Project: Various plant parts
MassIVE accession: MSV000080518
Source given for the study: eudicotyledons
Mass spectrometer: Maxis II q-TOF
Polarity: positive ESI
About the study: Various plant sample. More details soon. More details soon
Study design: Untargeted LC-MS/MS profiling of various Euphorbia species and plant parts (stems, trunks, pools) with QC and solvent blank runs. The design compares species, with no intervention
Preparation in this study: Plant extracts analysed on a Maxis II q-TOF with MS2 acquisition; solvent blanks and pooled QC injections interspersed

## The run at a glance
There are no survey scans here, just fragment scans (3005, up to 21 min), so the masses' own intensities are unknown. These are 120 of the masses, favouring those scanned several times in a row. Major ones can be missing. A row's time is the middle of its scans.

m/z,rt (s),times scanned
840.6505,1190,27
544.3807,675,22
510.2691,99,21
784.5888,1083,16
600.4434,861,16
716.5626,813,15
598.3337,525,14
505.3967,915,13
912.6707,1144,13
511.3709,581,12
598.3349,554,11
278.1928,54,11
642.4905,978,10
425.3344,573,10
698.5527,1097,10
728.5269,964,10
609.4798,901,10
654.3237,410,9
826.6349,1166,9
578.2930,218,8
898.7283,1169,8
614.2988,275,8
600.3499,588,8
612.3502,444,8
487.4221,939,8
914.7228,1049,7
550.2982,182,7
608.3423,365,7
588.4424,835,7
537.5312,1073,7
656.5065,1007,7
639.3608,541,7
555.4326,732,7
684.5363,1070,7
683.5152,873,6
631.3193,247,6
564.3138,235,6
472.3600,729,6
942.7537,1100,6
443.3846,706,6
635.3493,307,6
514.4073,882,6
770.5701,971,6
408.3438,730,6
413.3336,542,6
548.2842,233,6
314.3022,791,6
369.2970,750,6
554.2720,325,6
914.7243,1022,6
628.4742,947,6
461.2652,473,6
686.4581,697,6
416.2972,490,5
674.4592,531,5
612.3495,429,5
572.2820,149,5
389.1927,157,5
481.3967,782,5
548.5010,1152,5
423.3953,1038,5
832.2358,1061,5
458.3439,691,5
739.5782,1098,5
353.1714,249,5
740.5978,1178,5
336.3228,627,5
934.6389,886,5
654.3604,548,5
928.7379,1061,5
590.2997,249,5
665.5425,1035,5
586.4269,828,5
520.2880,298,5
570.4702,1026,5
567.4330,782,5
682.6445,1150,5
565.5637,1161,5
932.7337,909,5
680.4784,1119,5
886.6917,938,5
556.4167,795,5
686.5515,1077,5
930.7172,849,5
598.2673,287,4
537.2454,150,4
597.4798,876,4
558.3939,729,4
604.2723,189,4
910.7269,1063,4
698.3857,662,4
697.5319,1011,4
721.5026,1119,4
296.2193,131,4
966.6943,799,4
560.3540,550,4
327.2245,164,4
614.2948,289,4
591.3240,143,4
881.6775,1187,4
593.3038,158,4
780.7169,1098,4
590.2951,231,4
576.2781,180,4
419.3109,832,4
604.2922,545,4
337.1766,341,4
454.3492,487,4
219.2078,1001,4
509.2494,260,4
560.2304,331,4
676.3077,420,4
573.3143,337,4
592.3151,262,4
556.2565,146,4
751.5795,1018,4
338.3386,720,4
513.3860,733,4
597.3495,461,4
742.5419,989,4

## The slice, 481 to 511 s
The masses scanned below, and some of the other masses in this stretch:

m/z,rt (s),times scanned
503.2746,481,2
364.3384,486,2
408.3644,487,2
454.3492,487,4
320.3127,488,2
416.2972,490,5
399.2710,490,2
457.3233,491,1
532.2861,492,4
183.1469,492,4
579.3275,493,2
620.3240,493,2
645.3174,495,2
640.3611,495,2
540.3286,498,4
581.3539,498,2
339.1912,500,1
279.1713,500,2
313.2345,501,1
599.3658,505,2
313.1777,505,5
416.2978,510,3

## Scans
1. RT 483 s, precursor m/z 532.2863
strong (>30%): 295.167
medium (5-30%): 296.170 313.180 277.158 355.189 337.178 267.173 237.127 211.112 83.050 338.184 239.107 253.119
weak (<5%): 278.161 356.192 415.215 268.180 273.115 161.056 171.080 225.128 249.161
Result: Ion C29H42NO8+, likely [M+NH4]+ of C29H38O8; structure open. Estimated probability 0.93.
Annotated peaks: m/z 83.050 C5H7O+ | m/z 171.080 C12H11O+ | m/z 211.112 C15H15O+ | m/z 237.127 C17H17O+ | m/z 239.107 C16H15O2+ | m/z 253.119 C17H17O2+ | m/z 267.173 C19H23O+ | m/z 277.158 C20H21O+ | m/z 295.167 C20H23O2+ | m/z 313.180 C20H25O3+ | m/z 337.178 C22H25O3+ | m/z 355.189 C22H27O4+

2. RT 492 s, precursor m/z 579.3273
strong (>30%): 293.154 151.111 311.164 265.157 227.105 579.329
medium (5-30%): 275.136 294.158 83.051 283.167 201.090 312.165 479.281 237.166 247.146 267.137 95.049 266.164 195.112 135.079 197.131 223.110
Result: Small ions: 83.051 C5H7O+.

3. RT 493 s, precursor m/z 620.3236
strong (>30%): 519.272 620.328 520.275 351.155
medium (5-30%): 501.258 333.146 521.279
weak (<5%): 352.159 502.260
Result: Ion formula probably C34H47NNaO8+. Another ion of the same compound would help confirm this. Estimated probability 0.62.

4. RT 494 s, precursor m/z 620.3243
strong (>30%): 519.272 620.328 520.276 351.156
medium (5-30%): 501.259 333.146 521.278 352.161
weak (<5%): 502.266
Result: Ion formula probably C34H47NNaO8+. Another ion of the same compound would help confirm this. Estimated probability 0.64.

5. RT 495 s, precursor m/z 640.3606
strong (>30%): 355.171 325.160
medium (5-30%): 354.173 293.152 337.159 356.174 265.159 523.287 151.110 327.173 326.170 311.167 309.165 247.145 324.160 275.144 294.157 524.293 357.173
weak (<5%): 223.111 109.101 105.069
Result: Formula candidates: C33H55NO9P+ 0.15.

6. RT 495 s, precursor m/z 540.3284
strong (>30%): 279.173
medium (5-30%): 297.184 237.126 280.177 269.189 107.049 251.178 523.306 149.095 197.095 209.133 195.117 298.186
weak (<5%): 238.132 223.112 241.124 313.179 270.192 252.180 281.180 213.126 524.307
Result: Ion C32H46NO6+, likely [M+NH4]+ of C32H42O6; structure open. Estimated probability 0.89. Class: Prenol lipids. A better scan would help confirm this.
Annotated peaks: m/z 107.049 C7H7O+ | m/z 149.095 C10H13O+ | m/z 195.117 C15H15+ | m/z 197.095 C14H13O+ | m/z 209.133 C16H17+ | m/z 223.112 C16H15O+ | m/z 237.126 C17H17O+ | m/z 251.178 C19H23+ | m/z 269.189 C19H25O+ | m/z 279.173 C20H23O+ | m/z 297.184 C20H25O2+ | m/z 523.306 C32H43O6+ loss of NH3

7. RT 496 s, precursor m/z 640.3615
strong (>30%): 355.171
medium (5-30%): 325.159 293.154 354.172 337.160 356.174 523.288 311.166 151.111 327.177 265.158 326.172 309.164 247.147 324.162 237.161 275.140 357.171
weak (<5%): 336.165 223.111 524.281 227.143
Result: Formula candidates: C40H50NO6+ 0.16.

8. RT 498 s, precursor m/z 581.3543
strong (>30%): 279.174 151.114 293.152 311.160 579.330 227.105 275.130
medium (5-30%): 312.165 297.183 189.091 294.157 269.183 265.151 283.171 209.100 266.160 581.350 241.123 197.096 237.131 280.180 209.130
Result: Ion formula probably C34H49N2O6+. Another ion of the same compound would help confirm this. Estimated probability 0.74.
Annotated peaks: m/z 189.091 C12H13O2+ | m/z 197.096 C14H13O+ | m/z 209.100 C8H17O6+ | m/z 227.105 C15H15O2+ | m/z 237.131 C10H21O6+ | m/z 241.123 C16H17O2+ | m/z 266.160 C11H24NO6+ | m/z 269.183 C14H25N2O3+ | m/z 279.174 C20H23O+ | m/z 283.171 C19H23O2+

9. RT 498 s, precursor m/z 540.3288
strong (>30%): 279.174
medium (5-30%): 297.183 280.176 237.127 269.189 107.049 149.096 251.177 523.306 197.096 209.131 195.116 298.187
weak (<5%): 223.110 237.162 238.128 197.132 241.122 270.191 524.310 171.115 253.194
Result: Ion C32H46NO6+, likely [M+NH4]+ of C32H42O6; structure open. Estimated probability 0.99.
Annotated peaks: m/z 107.049 C7H7O+ | m/z 149.096 C10H13O+ | m/z 195.116 C15H15+ | m/z 197.096 C14H13O+ | m/z 209.131 C16H17+ | m/z 237.127 C17H17O+ | m/z 251.177 C19H23+ | m/z 269.189 C19H25O+ | m/z 279.174 C20H23O+ | m/z 297.183 C20H25O2+ | m/z 523.306 C32H43O6+ loss of NH3

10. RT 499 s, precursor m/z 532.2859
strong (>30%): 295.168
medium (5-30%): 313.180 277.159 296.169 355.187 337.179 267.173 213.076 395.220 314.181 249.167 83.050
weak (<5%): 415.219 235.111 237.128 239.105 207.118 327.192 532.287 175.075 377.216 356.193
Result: Ion C29H42NO8+, likely [M+NH4]+ of C29H38O8; structure open. Estimated probability 0.92. Class: Prenol lipids.
Annotated peaks: m/z 83.050 C5H7O+ | m/z 213.076 C10H13O5+ | m/z 235.111 C17H15O+ | m/z 249.167 C12H25O5+ | m/z 267.173 C19H23O+ | m/z 277.159 C20H21O+ | m/z 295.168 C20H23O2+ | m/z 313.180 C20H25O3+ | m/z 337.179 C22H25O3+ | m/z 355.187 C22H27O4+ | m/z 395.220 C25H31O4+ | m/z 532.287 precursor

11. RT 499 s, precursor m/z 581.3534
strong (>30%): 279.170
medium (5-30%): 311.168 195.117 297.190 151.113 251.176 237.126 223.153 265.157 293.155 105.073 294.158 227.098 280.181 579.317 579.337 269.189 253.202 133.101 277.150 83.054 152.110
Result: Ion formula probably C34H49N2O6+. Another ion of the same compound would help confirm this. Estimated probability 0.75.
Annotated peaks: m/z 133.101 C10H13+ | m/z 151.113 C10H15O+ | m/z 195.117 C15H15+ | m/z 223.153 C10H23O5+ | m/z 237.126 C17H17O+ | m/z 251.176 C14H23N2O2+ | m/z 265.157 C19H21O+ | m/z 279.170 C15H23N2O3+ | m/z 293.155 C20H21O2+

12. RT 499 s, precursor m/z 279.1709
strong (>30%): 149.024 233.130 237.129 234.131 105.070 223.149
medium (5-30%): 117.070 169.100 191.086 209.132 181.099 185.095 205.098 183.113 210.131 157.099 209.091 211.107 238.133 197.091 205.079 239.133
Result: Losses from the precursor: C2H6O to 233.130, C5H8 to 211.107.

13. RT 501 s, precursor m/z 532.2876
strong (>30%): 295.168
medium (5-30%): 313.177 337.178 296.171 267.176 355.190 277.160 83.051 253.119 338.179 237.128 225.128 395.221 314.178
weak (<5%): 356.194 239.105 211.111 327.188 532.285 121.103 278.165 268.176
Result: Ion C29H42NO8+, likely [M+NH4]+ of C29H38O8; structure open. A better scan would help confirm this. Estimated probability 0.87.
Annotated peaks: m/z 83.051 C5H7O+ | m/z 211.111 C15H15O+ | m/z 225.128 C16H17O+ | m/z 237.128 C17H17O+ | m/z 239.105 C16H15O2+ | m/z 267.176 C19H23O+ | m/z 277.160 C20H21O+ | m/z 295.168 C20H23O2+ | m/z 313.177 C20H25O3+ | m/z 337.178 C22H25O3+ | m/z 355.190 C22H27O4+ | m/z 395.221 C25H31O4+ | m/z 532.285 precursor

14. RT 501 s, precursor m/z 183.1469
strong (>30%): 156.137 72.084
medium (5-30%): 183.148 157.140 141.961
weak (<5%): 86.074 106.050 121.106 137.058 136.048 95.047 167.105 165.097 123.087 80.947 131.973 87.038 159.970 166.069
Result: Ion C10H19N2O+, likely [M+H]+ of C10H18N2O; structure open. Estimated probability 0.96.
Annotated peaks: m/z 156.137 C9H18NO+ loss of HCN | m/z 183.148 precursor
Structure candidates, most likely first: 8% N-(1-cyano-2-methylpropyl)-3-methylbutanamide, CC(C)CC(=O)NC(C#N)C(C)C as [M+H]+ | 4% Valrocemide, CCCC(CCC)C(=O)NCC(N)=O as [M+H-H2O]+ | 4% N-(1-cyano-2-methylpropyl)-2,2-dimethylpropanamide, CC(C)C(C#N)NC(=O)C(C)(C)C as [M+H]+ | 84% something else

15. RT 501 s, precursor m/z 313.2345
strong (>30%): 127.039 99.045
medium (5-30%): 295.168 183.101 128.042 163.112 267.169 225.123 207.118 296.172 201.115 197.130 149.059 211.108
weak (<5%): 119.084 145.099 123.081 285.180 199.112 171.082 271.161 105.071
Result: Ion C18H33O4+, likely [M+H]+ of C18H32O4; structure open. Estimated probability 0.93.
Annotated peaks: m/z 99.045 C5H7O2+ | m/z 119.084 C9H11+ | m/z 123.081 C8H11O+ | m/z 127.039 C6H7O3+ | m/z 149.059 C9H9O2+ | m/z 163.112 C11H15O+ | m/z 183.101 C10H15O3+ | m/z 197.130 C15H17+

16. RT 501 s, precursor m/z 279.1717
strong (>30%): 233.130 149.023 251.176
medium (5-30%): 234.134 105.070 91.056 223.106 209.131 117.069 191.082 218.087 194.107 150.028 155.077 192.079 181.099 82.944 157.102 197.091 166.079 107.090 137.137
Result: Ion formula probably C20H23O+. Possibly formed in the source.

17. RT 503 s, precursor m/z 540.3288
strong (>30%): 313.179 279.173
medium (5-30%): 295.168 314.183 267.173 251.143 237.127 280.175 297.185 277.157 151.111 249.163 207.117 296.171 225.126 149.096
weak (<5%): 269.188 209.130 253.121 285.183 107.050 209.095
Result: Ion C32H46NO6+, likely [M+NH4]+ of C32H42O6; structure open. A better scan would help confirm this. Estimated probability 0.90.
Annotated peaks: m/z 107.050 C7H7O+ | m/z 149.096 C10H13O+ | m/z 151.111 C10H15O+ | m/z 207.117 C16H15+ | m/z 209.130 C16H17+ | m/z 225.126 C16H17O+ | m/z 237.127 C17H17O+ | m/z 249.163 C19H21+ | m/z 251.143 C18H19O+ | m/z 253.121 C17H17O2+ | m/z 267.173 C19H23O+ | m/z 269.188 C19H25O+ | m/z 277.157 C20H21O+ | m/z 279.173 C20H23O+ | m/z 285.183 C19H25O2+ | m/z 295.168 C20H23O2+ | m/z 297.185 C20H25O2+ | m/z 313.179 C20H25O3+

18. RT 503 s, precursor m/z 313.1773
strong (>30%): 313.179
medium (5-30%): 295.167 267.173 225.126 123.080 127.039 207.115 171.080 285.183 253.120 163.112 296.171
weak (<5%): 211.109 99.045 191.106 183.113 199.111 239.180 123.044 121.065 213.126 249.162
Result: Ion formula probably C20H25O3+. A better scan would help confirm this. Estimated probability 0.84.
Annotated peaks: m/z 99.045 C5H7O2+ | m/z 121.065 C8H9O+ | m/z 123.044 C7H7O2+ | m/z 123.080 C8H11O+ | m/z 127.039 C6H7O3+ | m/z 163.112 C11H15O+ | m/z 171.080 C12H11O+ | m/z 191.106 C12H15O2+ | m/z 199.111 C14H15O+ | m/z 207.115 C16H15+ | m/z 211.109 C15H15O+ | m/z 213.126 C15H17O+ | m/z 225.126 C16H17O+ loss of C4H8O2 | m/z 239.180 C18H23+ loss of C2H2O3 | m/z 249.162 C19H21+ loss of CH2O2 + H2O | m/z 253.120 C17H17O2+ loss of C3H8O | m/z 267.173 C19H23O+ loss of CH2O2 | m/z 285.183 C19H25O2+ loss of CO | m/z 295.167 C20H23O2+ loss of H2O | m/z 313.179 precursor

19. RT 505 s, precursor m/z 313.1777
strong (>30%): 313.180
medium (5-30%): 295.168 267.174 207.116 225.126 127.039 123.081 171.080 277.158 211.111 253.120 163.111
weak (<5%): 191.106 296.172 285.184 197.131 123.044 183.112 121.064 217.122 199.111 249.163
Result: Ion formula probably C20H25O3+. A better scan would help confirm this. Estimated probability 0.84.
Annotated peaks: m/z 121.064 C8H9O+ | m/z 123.044 C7H7O2+ | m/z 123.081 C8H11O+ | m/z 127.039 C6H7O3+ | m/z 163.111 C11H15O+ | m/z 171.080 C12H11O+ | m/z 191.106 C12H15O2+ | m/z 197.131 C15H17+ | m/z 199.111 C14H15O+ | m/z 207.116 C16H15+ | m/z 211.111 C15H15O+ | m/z 217.122 C14H17O2+ loss of C6H8O | m/z 225.126 C16H17O+ loss of C4H8O2 | m/z 249.163 C19H21+ loss of CH2O2 + H2O | m/z 253.120 C17H17O2+ loss of C3H8O | m/z 267.174 C19H23O+ loss of CH2O2 | m/z 277.158 C20H21O+ loss of 2 H2O | m/z 285.184 C19H25O2+ loss of CO | m/z 295.168 C20H23O2+ loss of H2O | m/z 313.180 precursor

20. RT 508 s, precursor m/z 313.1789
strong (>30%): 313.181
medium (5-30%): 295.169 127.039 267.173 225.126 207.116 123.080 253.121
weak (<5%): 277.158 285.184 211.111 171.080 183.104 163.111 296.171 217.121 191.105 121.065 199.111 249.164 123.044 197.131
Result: Ion formula probably C20H25O3+. Estimated probability 0.85.
Annotated peaks: m/z 121.065 C8H9O+ | m/z 123.044 C7H7O2+ | m/z 123.080 C8H11O+ | m/z 127.039 C6H7O3+ | m/z 163.111 C11H15O+ | m/z 171.080 C12H11O+ | m/z 191.105 C12H15O2+ | m/z 197.131 C15H17+ | m/z 199.111 C14H15O+ | m/z 207.116 C16H15+ | m/z 211.111 C15H15O+ | m/z 217.121 C14H17O2+ loss of C6H8O | m/z 225.126 C16H17O+ loss of C4H8O2 | m/z 249.164 C19H21+ loss of CH2O2 + H2O | m/z 253.121 C17H17O2+ loss of C3H8O | m/z 267.173 C19H23O+ loss of CH2O2 | m/z 277.158 C20H21O+ loss of 2 H2O | m/z 285.184 C19H25O2+ loss of CO | m/z 295.169 C20H23O2+ loss of H2O | m/z 313.181 precursor

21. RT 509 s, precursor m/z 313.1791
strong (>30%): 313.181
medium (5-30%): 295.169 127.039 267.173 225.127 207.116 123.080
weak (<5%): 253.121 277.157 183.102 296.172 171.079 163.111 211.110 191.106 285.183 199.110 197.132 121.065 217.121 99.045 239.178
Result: Ion formula probably C20H25O3+. Estimated probability 0.85.
Annotated peaks: m/z 99.045 C5H7O2+ | m/z 121.065 C8H9O+ | m/z 123.080 C8H11O+ | m/z 127.039 C6H7O3+ | m/z 163.111 C11H15O+ | m/z 171.079 C12H11O+ | m/z 183.102 C10H15O3+ | m/z 191.106 C12H15O2+ | m/z 197.132 C15H17+ | m/z 199.110 C14H15O+ | m/z 207.116 C16H15+ | m/z 211.110 C15H15O+ | m/z 217.121 C14H17O2+ loss of C6H8O | m/z 225.127 C16H17O+ loss of C4H8O2 | m/z 239.178 C18H23+ loss of C2H2O3 | m/z 253.121 C17H17O2+ loss of C3H8O | m/z 267.173 C19H23O+ loss of CH2O2 | m/z 277.157 C20H21O+ loss of 2 H2O | m/z 285.183 C19H25O2+ loss of CO | m/z 295.169 C20H23O2+ loss of H2O | m/z 313.181 precursor

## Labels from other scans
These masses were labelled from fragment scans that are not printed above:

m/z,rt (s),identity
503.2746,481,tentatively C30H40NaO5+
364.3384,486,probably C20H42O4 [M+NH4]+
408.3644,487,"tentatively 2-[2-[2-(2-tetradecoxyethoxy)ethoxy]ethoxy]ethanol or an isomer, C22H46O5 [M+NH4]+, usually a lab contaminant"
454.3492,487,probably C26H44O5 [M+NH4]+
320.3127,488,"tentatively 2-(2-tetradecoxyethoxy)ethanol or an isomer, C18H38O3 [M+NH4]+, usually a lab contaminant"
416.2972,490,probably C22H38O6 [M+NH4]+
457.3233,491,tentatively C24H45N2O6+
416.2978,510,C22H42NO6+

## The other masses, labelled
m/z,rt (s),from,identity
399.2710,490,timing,probably [M+H]+ of the molecule that gives 416.2972 (C22H38O6)
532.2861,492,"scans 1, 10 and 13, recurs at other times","probably C29H38O8 [M+NH4]+ (perhaps background, or a peak's tail)"
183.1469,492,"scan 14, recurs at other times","probably C10H18N2O [M+H]+ (perhaps background, or a peak's tail)"
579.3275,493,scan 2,unknown
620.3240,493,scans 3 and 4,tentatively C34H47NNaO8+
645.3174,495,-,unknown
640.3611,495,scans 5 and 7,unknown
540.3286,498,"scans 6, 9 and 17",probably C32H42O6 [M+NH4]+
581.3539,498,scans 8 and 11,tentatively C34H49N2O6+
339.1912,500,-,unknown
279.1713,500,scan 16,tentatively C20H23O+
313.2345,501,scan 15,probably C18H32O4 [M+H]+
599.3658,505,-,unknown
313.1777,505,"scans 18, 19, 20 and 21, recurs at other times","tentatively C20H25O3+ (perhaps background, or a peak's tail)"

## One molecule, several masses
- At 490 s, 2 masses probably come from one molecule, C22H38O6: 416.2972 [M+NH4]+ and 399.2710 [M+H]+.